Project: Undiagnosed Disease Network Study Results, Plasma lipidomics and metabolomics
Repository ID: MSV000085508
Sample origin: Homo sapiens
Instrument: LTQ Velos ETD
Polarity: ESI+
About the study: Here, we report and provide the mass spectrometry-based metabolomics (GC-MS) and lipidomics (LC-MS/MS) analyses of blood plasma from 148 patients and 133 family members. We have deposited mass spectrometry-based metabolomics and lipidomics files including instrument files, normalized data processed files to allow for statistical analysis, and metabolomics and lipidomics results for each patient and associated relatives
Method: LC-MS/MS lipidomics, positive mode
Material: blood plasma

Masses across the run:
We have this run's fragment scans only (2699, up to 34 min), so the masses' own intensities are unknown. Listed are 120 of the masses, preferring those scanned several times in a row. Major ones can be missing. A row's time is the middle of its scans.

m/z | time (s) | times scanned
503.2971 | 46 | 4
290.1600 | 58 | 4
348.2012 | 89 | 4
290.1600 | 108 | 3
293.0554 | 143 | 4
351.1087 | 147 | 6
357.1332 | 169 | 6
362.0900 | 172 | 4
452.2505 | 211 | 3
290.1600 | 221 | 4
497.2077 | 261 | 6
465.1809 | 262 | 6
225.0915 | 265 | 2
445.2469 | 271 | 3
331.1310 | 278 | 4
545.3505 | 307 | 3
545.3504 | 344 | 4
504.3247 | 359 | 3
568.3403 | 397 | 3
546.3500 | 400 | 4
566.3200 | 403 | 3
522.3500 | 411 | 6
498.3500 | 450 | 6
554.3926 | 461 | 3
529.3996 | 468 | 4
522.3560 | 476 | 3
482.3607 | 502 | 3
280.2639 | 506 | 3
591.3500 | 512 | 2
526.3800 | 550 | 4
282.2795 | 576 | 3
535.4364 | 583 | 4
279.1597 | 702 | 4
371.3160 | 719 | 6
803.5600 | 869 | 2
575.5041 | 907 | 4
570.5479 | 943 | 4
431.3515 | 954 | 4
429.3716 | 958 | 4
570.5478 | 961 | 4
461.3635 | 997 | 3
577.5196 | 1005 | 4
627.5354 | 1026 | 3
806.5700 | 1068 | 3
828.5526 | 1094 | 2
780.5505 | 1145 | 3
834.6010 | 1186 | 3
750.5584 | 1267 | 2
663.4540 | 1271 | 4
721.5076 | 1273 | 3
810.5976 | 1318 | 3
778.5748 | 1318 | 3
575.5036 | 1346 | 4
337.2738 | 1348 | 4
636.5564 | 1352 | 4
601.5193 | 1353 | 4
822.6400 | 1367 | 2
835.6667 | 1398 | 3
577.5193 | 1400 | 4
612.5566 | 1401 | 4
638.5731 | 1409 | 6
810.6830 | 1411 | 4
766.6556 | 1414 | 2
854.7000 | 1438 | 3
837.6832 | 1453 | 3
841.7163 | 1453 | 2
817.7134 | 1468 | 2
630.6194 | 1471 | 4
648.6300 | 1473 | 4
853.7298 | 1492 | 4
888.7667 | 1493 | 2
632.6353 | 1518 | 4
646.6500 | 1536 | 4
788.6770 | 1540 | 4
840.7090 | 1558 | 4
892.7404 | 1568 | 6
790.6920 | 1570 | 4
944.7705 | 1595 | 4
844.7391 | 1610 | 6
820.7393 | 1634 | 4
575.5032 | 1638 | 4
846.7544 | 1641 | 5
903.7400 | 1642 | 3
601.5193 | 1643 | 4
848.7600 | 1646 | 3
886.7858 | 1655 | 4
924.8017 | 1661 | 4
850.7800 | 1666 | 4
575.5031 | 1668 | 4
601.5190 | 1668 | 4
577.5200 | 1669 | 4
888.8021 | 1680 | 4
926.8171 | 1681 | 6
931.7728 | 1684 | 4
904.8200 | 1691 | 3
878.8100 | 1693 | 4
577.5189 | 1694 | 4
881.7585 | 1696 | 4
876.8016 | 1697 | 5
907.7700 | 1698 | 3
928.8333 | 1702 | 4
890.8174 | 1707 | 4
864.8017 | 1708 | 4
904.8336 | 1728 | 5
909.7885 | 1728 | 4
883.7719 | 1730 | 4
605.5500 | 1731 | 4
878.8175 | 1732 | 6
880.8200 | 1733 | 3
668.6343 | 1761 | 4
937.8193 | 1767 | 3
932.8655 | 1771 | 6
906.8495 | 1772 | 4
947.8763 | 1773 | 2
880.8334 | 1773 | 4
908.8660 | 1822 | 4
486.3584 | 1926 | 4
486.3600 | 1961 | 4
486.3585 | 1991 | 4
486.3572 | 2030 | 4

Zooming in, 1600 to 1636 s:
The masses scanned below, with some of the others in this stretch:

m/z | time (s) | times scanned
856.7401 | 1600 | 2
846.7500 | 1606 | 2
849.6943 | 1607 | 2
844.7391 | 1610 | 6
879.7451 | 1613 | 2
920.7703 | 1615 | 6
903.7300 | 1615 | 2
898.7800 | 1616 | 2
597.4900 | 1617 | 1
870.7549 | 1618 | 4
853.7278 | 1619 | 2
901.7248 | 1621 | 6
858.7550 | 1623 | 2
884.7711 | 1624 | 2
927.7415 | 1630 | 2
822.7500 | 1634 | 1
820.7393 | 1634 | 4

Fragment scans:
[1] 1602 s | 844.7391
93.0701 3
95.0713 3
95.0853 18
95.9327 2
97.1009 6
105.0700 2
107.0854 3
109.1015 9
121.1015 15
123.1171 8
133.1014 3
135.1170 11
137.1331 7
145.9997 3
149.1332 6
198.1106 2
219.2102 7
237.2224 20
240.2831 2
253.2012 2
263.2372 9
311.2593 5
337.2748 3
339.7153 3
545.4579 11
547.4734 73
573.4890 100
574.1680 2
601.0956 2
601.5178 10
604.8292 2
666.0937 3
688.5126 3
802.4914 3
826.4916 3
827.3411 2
Lipid: TG 50:4 (C53H94O6, [M+NH4]+).
Fragment ions:
  m/z 95.0853 C7H11+
  m/z 97.1009 C7H13+
  m/z 109.1015 C8H13+
  m/z 121.1015 C9H13+
  m/z 123.1171 C9H15+
  m/z 135.1170 C10H15+
  m/z 137.1331 C10H17+
  m/z 149.1332 C11H17+
  m/z 219.2102 C16H27+
  m/z 237.2224 C16H29O+
  m/z 263.2372 C18H31O+
  m/z 311.2593 C19H35O3+
  m/z 545.4579 C35H61O4+
  m/z 547.4734 C35H63O4+
  m/z 573.4890 C37H65O4+
  m/z 601.5178 C39H69O4+

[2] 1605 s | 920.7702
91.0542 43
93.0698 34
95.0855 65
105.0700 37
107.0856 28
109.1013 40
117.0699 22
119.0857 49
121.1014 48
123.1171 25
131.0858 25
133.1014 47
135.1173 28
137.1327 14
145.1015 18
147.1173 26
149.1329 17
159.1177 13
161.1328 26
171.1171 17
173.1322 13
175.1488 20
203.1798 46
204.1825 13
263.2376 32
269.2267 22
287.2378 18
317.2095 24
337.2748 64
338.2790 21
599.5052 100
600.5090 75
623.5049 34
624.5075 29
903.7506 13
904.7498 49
Level 3: TG 56:8 | C59H98O6 | [M+NH4]+.
Fragment ions:
  m/z 91.0542 C7H7+
  m/z 93.0698 C7H9+
  m/z 95.0855 C7H11+
  m/z 105.0700 C8H9+
  m/z 107.0856 C8H11+
  m/z 109.1013 C8H13+
  m/z 117.0699 C9H9+
  m/z 119.0857 C9H11+
  m/z 121.1014 C9H13+
  m/z 123.1171 C9H15+
  m/z 131.0858 C10H11+
  m/z 133.1014 C10H13+
  m/z 135.1173 C10H15+
  m/z 137.1327 C10H17+
  m/z 145.1015 C11H13+
  m/z 147.1173 C11H15+
  m/z 149.1329 C11H17+
  m/z 159.1177 C12H15+
  m/z 161.1328 C12H17+
  m/z 171.1171 C13H15+
  m/z 173.1322 C13H17+
  m/z 175.1488 C13H19+
  m/z 203.1798 C15H23+
  m/z 263.2376 C18H31O+
  m/z 269.2267 C20H29+
  m/z 287.2378 C20H31O+
  m/z 337.2748 C21H37O3+
  m/z 599.5052 C39H67O4+
  m/z 623.5049 C41H67O4+
  m/z 904.7498 C59H100O6+•

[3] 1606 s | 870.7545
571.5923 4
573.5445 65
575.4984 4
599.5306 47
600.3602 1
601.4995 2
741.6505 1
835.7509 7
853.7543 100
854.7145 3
Tentative composition C55H100NO6+. Confidence 0.85.
Fragment ions:
  m/z 573.5445 C35H73O5+
  m/z 599.5306 C39H69NO3+•
  m/z 853.7543 C55H99NO5+•

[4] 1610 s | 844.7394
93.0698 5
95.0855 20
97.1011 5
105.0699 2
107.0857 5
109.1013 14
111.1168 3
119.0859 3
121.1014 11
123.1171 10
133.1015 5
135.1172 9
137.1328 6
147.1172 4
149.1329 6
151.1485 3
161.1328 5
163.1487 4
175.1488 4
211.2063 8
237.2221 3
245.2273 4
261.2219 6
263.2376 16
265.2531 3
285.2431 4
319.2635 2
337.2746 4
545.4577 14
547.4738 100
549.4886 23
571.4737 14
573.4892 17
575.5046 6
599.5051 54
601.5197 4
Level 3: TG 50:4 | C53H94O6 | [M+NH4]+. Sum composition; the individual chains are not resolved.
Fragment ions:
  m/z 93.0698 C7H9+
  m/z 95.0855 C7H11+
  m/z 97.1011 C7H13+
  m/z 107.0857 C8H11+
  m/z 109.1013 C8H13+
  m/z 121.1014 C9H13+
  m/z 123.1171 C9H15+
  m/z 133.1015 C10H13+
  m/z 135.1172 C10H15+
  m/z 137.1328 C10H17+
  m/z 147.1172 C11H15+
  m/z 149.1329 C11H17+
  m/z 161.1328 C12H17+
  m/z 163.1487 C12H19+
  m/z 175.1488 C13H19+
  m/z 211.2063 C14H27O+
  m/z 245.2273 C18H29+
  m/z 261.2219 C18H29O+
  m/z 263.2376 C18H31O+
  m/z 285.2431 C17H33O3+
  m/z 337.2746 C21H37O3+
  m/z 545.4577 C35H61O4+
  m/z 547.4738 C35H63O4+
  m/z 549.4886 C35H65O4+
  m/z 571.4737 C37H63O4+
  m/z 573.4892 C37H65O4+
  m/z 575.5046 C37H67O4+
  m/z 599.5051 C39H67O4+

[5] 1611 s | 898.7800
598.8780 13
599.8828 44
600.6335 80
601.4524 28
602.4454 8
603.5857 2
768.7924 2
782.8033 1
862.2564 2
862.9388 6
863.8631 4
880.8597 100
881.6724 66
Tentative composition C57H102NO6+. What was isolated is the M+2 isotope of that ion.

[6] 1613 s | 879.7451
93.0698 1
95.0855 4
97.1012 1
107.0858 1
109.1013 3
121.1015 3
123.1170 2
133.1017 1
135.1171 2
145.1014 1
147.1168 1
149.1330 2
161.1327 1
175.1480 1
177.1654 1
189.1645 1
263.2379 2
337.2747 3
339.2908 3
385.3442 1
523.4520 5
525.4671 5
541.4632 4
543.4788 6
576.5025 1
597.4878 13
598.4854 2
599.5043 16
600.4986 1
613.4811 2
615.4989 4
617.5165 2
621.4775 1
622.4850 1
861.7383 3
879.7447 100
Likely formula C57H98O6 ([M+H]+, ion C57H99O6+). Confidence 0.96. Likely class: Glycerolipids.
Fragment ions:
  m/z 93.0698 C7H9+
  m/z 95.0855 C7H11+
  m/z 97.1012 C7H13+
  m/z 107.0858 C8H11+
  m/z 109.1013 C8H13+
  m/z 121.1015 C9H13+
  m/z 123.1170 C9H15+
  m/z 133.1017 C10H13+
  m/z 135.1171 C10H15+
  m/z 145.1014 C11H13+
  m/z 147.1168 C11H15+
  m/z 149.1330 C11H17+
  m/z 161.1327 C12H17+
  m/z 175.1480 C13H19+
  m/z 189.1645 C14H21+
  m/z 263.2379 C18H31O+
  m/z 337.2747 C21H37O3+
  m/z 339.2908 C21H39O3+
  m/z 523.4520 C36H59O2+
  m/z 525.4671 C36H61O2+
  m/z 541.4632 C36H61O3+
  m/z 543.4788 C36H63O3+
  m/z 597.4878 C39H65O4+
  m/z 599.5043 C39H67O4+
  m/z 613.4811 C39H65O5+
  m/z 615.4989 C39H67O5+
  m/z 617.5165 C39H69O5+
  m/z 861.7383 C57H97O5+
  m/z 879.7447 C57H99O6+ precursor

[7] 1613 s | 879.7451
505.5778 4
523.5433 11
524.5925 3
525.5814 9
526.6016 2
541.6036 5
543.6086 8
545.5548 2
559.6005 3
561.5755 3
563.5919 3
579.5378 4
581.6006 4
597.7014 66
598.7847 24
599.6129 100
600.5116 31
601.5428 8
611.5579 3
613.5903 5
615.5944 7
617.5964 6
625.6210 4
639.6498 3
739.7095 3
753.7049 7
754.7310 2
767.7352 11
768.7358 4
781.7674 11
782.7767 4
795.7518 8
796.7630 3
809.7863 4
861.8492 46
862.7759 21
Likely formula C57H98O6 ([M+H]+, ion C57H99O6+).

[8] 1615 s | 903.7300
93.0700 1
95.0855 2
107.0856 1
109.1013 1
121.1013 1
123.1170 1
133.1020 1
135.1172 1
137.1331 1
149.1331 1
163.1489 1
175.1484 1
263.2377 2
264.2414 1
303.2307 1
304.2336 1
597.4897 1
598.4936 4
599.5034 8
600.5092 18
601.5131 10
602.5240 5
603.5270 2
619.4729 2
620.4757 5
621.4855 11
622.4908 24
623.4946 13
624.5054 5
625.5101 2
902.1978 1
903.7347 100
Low-mass fragments fit 121.1013 C9H13+, 109.1013 C8H13+, 95.0855 C7H11+.

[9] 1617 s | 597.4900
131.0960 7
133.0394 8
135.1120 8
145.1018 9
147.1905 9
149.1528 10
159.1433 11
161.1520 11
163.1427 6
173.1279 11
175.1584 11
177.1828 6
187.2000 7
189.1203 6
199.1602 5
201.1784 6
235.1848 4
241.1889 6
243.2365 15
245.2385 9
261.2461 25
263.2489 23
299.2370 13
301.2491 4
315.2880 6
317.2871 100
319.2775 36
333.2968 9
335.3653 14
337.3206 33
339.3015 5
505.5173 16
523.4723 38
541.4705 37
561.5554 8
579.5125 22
Tentative composition C39H65O4+. This scan alone may not settle the call. Much of the strong signal is not assigned to this ion.

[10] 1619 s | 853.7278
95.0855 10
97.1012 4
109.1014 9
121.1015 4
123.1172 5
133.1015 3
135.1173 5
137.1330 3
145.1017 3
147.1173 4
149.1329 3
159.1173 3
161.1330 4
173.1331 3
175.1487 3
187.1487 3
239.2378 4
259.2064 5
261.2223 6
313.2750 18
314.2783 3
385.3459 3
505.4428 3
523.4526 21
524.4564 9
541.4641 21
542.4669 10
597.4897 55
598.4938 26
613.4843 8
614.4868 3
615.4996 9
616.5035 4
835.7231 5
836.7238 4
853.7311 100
Tentative composition C55H97O6+. Confidence 0.69.
Fragment ions:
  m/z 95.0855 C7H11+
  m/z 97.1012 C7H13+
  m/z 109.1014 C8H13+
  m/z 121.1015 C9H13+
  m/z 123.1172 C9H15+
  m/z 133.1015 C10H13+
  m/z 135.1173 C10H15+
  m/z 137.1330 C10H17+
  m/z 145.1017 C11H13+
  m/z 147.1173 C11H15+
  m/z 149.1329 C11H17+
  m/z 159.1173 C12H15+
  m/z 161.1330 C12H17+
  m/z 173.1331 C13H17+
  m/z 175.1487 C13H19+
  m/z 187.1487 C14H19+
  m/z 239.2378 C16H31O+
  m/z 259.2064 C18H27O+
  m/z 261.2223 C18H29O+
  m/z 313.2750 C19H37O3+
  m/z 385.3459 C27H45O+
  m/z 505.4428 C36H57O+
  m/z 523.4526 C36H59O2+
  m/z 541.4641 C36H61O3+
  m/z 597.4897 C39H65O4+
  m/z 613.4843 C39H65O5+
  m/z 615.4996 C39H67O5+
  m/z 853.7311 C55H97O6+ precursor

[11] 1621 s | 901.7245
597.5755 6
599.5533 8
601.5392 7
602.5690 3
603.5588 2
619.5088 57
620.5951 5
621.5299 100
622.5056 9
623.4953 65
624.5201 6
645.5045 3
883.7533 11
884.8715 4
Composition C57H98NaO6+; not identified further. This scan alone may not settle the call.

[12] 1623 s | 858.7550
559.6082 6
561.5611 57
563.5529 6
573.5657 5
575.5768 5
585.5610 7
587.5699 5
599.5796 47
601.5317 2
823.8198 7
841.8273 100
Tentative composition C54H100NO6+. This scan alone may not settle the call. Confidence 0.84.
Fragment ions:
  m/z 561.5611 C38H73O2+
  m/z 575.5768 C39H75O2+
  m/z 585.5610 C40H73O2+
  m/z 599.5796 C41H75O2+

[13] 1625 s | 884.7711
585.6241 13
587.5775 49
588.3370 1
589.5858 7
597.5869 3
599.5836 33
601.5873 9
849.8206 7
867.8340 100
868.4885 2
Composition C56H102NO6+; not identified further. Much of the strong signal is not assigned to this ion.

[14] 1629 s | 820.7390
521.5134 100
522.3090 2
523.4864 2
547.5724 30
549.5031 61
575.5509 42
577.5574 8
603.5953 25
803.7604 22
Tentative composition C51H98NO6+.

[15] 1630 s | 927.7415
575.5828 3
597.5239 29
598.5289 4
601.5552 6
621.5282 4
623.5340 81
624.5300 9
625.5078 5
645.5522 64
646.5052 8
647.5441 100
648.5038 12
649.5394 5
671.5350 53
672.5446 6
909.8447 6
Tentative composition C59H100NaO6+. This scan alone may not settle the call.

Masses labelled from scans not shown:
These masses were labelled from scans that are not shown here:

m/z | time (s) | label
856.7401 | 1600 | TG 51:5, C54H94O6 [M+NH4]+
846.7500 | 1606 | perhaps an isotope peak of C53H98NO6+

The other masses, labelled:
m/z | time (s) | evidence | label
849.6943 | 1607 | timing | probably [M+Na]+ of the molecule that gives 844.7391 (TG 50:4)
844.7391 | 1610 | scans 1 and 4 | TG 50:4, C53H94O6 [M+NH4]+
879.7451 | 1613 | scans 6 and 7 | probably C57H98O6 [M+H]+
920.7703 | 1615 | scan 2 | TG 56:8, C59H98O6 [M+NH4]+
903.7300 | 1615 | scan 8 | unknown
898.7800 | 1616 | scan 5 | perhaps an isotope peak of C57H102NO6+
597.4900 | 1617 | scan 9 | tentatively C39H65O4+ (the spectrum may be mixed)
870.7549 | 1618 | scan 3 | tentatively C55H100NO6+
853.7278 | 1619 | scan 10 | tentatively C55H97O6+
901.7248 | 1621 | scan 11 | probably C57H98NaO6+
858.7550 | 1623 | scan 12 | tentatively C54H100NO6+
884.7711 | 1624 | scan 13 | probably C56H102NO6+ (the spectrum may be mixed)
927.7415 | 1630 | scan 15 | tentatively C59H100NaO6+
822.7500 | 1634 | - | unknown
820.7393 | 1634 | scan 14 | tentatively C51H98NO6+

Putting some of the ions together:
- At 1610 s, 2 masses probably come from one molecule, TG 50:4 (C53H94O6): 844.7391 [M+NH4]+ and 849.6943 [M+Na]+.